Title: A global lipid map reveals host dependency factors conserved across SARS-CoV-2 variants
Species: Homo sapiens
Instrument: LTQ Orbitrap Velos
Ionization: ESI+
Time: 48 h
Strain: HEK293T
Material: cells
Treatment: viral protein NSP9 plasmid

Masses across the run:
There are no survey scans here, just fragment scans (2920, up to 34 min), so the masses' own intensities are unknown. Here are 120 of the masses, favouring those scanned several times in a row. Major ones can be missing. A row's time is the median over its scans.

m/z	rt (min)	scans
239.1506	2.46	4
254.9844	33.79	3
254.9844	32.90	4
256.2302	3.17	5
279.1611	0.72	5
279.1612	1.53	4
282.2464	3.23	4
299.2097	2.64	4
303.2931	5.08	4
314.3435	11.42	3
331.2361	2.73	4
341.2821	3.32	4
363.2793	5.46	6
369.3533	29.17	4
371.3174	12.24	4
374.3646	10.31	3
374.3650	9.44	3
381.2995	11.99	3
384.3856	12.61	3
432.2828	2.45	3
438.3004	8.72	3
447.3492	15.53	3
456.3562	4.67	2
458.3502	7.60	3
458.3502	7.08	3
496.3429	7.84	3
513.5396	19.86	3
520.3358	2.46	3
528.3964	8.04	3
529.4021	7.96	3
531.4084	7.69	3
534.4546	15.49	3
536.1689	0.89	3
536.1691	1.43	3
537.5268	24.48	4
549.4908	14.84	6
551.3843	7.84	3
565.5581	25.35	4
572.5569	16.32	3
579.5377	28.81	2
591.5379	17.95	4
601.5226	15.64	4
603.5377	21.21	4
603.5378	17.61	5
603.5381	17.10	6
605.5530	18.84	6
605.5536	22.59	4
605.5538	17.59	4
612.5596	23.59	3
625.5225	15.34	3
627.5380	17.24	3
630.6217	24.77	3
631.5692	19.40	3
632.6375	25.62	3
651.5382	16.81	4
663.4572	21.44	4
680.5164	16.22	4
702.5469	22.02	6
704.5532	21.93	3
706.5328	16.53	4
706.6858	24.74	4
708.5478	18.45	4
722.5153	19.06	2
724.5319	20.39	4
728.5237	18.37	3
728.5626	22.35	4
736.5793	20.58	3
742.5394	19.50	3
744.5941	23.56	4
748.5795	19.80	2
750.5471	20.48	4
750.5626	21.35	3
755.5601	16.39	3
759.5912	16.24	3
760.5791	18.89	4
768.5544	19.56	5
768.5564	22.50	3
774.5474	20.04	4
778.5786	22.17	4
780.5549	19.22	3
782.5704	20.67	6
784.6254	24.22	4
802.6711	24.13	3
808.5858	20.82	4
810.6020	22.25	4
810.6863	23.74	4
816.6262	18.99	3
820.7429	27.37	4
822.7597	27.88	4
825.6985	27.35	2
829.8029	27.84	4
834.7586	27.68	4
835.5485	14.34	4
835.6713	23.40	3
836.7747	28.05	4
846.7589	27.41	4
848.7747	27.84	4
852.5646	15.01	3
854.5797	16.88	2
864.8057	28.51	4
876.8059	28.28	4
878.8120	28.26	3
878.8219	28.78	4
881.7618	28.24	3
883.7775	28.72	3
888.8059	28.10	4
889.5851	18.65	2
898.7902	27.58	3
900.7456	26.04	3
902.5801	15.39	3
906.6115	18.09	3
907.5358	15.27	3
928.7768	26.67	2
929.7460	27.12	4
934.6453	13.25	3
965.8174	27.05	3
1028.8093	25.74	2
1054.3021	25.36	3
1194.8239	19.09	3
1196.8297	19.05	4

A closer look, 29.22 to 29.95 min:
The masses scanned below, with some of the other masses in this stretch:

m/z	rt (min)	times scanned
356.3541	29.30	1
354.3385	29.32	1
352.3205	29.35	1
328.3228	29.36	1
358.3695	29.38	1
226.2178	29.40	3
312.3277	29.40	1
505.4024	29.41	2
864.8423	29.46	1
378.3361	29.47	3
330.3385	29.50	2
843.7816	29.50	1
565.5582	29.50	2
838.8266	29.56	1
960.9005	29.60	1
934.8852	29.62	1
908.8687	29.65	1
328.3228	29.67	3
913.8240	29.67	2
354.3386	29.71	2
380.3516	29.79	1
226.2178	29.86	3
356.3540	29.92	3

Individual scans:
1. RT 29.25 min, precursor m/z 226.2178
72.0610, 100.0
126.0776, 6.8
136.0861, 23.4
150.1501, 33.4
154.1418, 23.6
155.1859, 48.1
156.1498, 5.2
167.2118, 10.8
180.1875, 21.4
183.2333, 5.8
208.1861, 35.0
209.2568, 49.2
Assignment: Tentative composition C14H28NO+. This scan alone may not settle the call. Much of the strong signal is not assigned to this ion.

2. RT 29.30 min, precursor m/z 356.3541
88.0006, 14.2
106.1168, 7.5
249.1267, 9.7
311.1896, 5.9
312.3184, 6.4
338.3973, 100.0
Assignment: The ion is C22H46NO2+. Much of the strong signal is not assigned to this ion.

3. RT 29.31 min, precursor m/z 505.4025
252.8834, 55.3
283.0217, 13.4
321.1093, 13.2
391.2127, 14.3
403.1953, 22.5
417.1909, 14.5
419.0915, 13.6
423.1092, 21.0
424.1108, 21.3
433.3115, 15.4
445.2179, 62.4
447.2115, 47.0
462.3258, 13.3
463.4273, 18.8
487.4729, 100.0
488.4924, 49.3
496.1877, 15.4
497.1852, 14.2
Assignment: Tentative composition C30H53N2O4+. This scan alone may not settle the call. Much of the strong signal is not assigned to this ion.

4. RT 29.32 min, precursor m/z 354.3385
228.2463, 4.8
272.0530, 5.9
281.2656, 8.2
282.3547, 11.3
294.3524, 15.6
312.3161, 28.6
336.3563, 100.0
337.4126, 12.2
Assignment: Tentative composition C22H44NO2+. Much of the strong signal is not assigned to this ion.

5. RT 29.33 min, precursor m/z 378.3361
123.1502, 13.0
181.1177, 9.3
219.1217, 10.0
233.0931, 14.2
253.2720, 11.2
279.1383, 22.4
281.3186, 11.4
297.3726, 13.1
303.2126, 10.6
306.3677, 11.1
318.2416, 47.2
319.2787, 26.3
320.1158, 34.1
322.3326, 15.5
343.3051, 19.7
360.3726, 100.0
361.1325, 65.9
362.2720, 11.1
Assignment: Tentative composition C22H45NNaO2+. This ion alone may not settle the call. Much of the strong signal is not assigned to this ion.

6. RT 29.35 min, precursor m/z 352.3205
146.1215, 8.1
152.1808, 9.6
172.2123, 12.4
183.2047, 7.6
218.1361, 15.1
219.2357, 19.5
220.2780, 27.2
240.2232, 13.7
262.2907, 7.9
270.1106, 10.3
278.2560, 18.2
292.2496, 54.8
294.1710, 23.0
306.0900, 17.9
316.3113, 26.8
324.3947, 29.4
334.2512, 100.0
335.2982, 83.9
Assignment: Tentative composition C20H43NNaO2+. This ion alone may not settle the call. Much of the strong signal is not assigned to this ion.

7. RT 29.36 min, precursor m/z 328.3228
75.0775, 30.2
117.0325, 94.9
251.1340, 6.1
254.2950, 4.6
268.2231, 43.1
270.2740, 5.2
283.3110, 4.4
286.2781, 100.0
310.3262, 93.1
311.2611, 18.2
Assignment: The ion is C20H42NO2+. Much of the strong signal is not assigned to this ion.

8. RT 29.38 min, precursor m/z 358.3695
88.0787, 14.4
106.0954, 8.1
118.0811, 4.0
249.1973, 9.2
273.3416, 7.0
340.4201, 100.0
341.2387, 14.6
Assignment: Tentative composition C22H48NO2+. Much of the strong signal is not assigned to this ion.

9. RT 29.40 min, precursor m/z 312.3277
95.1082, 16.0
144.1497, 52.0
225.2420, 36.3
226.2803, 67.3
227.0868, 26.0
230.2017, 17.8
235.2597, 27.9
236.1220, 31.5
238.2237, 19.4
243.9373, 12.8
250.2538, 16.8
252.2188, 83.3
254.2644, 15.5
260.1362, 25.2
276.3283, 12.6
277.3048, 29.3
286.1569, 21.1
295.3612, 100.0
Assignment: Tentative composition C20H42NO+. Much of the strong signal is not assigned to this ion.

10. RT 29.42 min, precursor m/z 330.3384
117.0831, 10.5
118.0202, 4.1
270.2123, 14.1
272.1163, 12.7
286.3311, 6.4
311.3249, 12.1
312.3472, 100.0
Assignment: Tentative composition C20H44NO2+. Much of the strong signal is not assigned to this ion.

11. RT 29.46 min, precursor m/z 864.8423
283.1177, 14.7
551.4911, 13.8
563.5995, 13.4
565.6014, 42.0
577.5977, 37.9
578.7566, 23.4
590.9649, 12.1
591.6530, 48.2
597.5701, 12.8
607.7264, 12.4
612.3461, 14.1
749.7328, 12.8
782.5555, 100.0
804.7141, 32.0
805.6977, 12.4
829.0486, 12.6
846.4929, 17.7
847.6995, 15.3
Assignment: Tentative composition C55H110NO5+. This scan alone may not settle the call.

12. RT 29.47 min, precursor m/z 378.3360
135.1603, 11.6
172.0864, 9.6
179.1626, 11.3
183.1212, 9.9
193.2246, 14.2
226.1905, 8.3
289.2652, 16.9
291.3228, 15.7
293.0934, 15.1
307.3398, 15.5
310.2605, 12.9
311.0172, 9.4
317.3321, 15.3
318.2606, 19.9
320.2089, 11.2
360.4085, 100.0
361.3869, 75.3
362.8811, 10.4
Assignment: Tentative composition C22H45NNaO2+. This ion alone may not settle the call. Much of the strong signal is not assigned to this ion.

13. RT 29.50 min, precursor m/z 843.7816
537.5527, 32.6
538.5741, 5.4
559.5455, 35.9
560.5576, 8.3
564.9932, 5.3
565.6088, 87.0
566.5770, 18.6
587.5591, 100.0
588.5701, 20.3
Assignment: Tentative composition C53H104NaO5+. This ion alone may not settle the call.

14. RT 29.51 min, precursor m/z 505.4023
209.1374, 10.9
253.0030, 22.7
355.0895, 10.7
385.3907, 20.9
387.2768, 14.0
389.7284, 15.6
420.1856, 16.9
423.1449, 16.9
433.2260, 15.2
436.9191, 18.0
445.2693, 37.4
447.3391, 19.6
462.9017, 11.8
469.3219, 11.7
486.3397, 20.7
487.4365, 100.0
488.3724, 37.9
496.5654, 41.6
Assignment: Tentative composition C30H53N2O4+. This scan alone may not settle the call. Much of the strong signal is not assigned to this ion.

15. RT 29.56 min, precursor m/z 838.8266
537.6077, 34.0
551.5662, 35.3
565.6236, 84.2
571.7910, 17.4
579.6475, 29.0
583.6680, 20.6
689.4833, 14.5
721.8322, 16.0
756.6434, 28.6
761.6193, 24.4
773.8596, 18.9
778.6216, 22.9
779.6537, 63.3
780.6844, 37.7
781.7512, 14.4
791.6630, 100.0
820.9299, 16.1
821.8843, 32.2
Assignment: Tentative composition C53H108NO5+. This scan alone may not settle the call.

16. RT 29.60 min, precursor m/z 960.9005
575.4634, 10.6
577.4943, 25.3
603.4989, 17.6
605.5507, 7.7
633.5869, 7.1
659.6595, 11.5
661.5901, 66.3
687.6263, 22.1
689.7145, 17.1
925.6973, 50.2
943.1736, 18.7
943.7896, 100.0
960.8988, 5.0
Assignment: Tentative composition C61H118NO6+. Much of the strong signal is not assigned to this ion.

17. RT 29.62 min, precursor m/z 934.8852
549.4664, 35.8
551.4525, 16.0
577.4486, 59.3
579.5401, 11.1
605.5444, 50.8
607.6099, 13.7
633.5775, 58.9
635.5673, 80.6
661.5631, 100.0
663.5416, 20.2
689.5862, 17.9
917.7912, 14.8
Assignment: The ion is C59H116NO6+. Much of the strong signal is not assigned to this ion.

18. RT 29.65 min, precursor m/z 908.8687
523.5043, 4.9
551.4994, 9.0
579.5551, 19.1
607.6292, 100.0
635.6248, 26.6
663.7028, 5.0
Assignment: Tentative composition C57H114NO6+. This scan alone may not settle the call. Confidence 0.79.

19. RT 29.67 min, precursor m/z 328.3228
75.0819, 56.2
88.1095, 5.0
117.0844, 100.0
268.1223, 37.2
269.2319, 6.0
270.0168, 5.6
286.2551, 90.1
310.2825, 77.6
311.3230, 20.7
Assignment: Tentative composition C20H42NO2+. Much of the strong signal is not assigned to this ion.

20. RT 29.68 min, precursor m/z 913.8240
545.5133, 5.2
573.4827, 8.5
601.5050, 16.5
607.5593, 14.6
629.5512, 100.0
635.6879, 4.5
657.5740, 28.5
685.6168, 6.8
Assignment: Ion C57H110NaO6+, likely [M+Na]+ of C57H110O6; structure open. This scan alone may not settle the call. Confidence 0.91.
Fragment ions: 685.6168 C43H82NaO4+; 629.5512 C39H74NaO4+

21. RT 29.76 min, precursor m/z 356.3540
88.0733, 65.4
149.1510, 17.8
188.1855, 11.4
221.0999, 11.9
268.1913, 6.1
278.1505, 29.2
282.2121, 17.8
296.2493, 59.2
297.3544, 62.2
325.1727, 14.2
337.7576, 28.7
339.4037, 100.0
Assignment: The ion is C22H46NO2+.

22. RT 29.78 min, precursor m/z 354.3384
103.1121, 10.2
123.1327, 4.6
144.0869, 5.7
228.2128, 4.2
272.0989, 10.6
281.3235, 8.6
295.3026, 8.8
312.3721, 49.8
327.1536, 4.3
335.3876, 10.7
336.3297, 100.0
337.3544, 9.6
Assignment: The ion is C22H44NO2+.

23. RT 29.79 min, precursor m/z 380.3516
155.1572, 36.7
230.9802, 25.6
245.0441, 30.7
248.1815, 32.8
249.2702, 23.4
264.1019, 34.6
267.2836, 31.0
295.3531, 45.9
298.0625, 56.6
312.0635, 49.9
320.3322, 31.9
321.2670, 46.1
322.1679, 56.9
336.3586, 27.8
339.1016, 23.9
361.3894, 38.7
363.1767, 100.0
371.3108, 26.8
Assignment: The ion is C22H47NNaO2+. This ion alone may not settle the call.

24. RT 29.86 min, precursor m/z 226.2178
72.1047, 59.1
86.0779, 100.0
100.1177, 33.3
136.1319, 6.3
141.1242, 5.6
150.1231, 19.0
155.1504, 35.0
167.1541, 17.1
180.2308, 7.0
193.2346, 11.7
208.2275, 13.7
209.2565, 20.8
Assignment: Tentative composition C14H28NO+. This scan alone may not settle the call. Much of the strong signal is not assigned to this ion.

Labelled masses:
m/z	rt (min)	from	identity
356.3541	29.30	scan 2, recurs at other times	probably C22H46NO2+ (the spectrum may be mixed) (perhaps background, or a peak's tail)
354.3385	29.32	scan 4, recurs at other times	tentatively C22H44NO2+ (the spectrum may be mixed) (perhaps background, or a peak's tail)
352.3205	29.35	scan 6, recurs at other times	tentatively C20H43NNaO2+ (the spectrum may be mixed) (perhaps background, or a peak's tail)
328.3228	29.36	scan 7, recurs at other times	probably C20H42NO2+ (the spectrum may be mixed) (perhaps background, or a peak's tail)
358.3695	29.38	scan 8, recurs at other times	tentatively C22H48NO2+ (the spectrum may be mixed) (perhaps background, or a peak's tail)
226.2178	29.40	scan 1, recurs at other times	tentatively C14H28NO+ (the spectrum may be mixed) (perhaps background, or a peak's tail)
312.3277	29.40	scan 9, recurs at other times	tentatively C20H42NO+ (the spectrum may be mixed) (perhaps background, or a peak's tail)
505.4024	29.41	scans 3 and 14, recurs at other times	tentatively C30H53N2O4+ (the spectrum may be mixed) (perhaps background, or a peak's tail)
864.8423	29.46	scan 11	tentatively C55H110NO5+
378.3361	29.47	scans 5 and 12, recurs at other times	tentatively C22H45NNaO2+ (the spectrum may be mixed) (perhaps background, or a peak's tail)
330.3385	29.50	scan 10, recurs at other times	tentatively C20H44NO2+ (the spectrum may be mixed) (perhaps background, or a peak's tail)
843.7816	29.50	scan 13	tentatively C53H104NaO5+
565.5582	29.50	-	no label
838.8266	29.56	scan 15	tentatively C53H108NO5+
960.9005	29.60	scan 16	tentatively C61H118NO6+ (the spectrum may be mixed)
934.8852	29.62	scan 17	probably C59H116NO6+ (the spectrum may be mixed)
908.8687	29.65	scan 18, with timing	probably [M+NH4]+ of the molecule that gives 913.8240 (C57H110O6)
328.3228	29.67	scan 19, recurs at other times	tentatively C20H42NO2+ (the spectrum may be mixed) (perhaps background, or a peak's tail)
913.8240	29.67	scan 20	probably C57H110O6 [M+Na]+
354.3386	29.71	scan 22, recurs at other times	probably C22H44NO2+ (perhaps background, or a peak's tail)
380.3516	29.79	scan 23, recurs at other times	probably C22H47NNaO2+ (perhaps background, or a peak's tail)
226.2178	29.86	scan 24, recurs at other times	tentatively C14H28NO+ (the spectrum may be mixed) (perhaps background, or a peak's tail)
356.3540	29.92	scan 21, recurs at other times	probably C22H46NO2+ (perhaps background, or a peak's tail)

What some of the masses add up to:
- At 29.67 min, 2 masses probably come from one molecule, C57H110O6: 913.8240 [M+Na]+ and 908.8687 [M+NH4]+.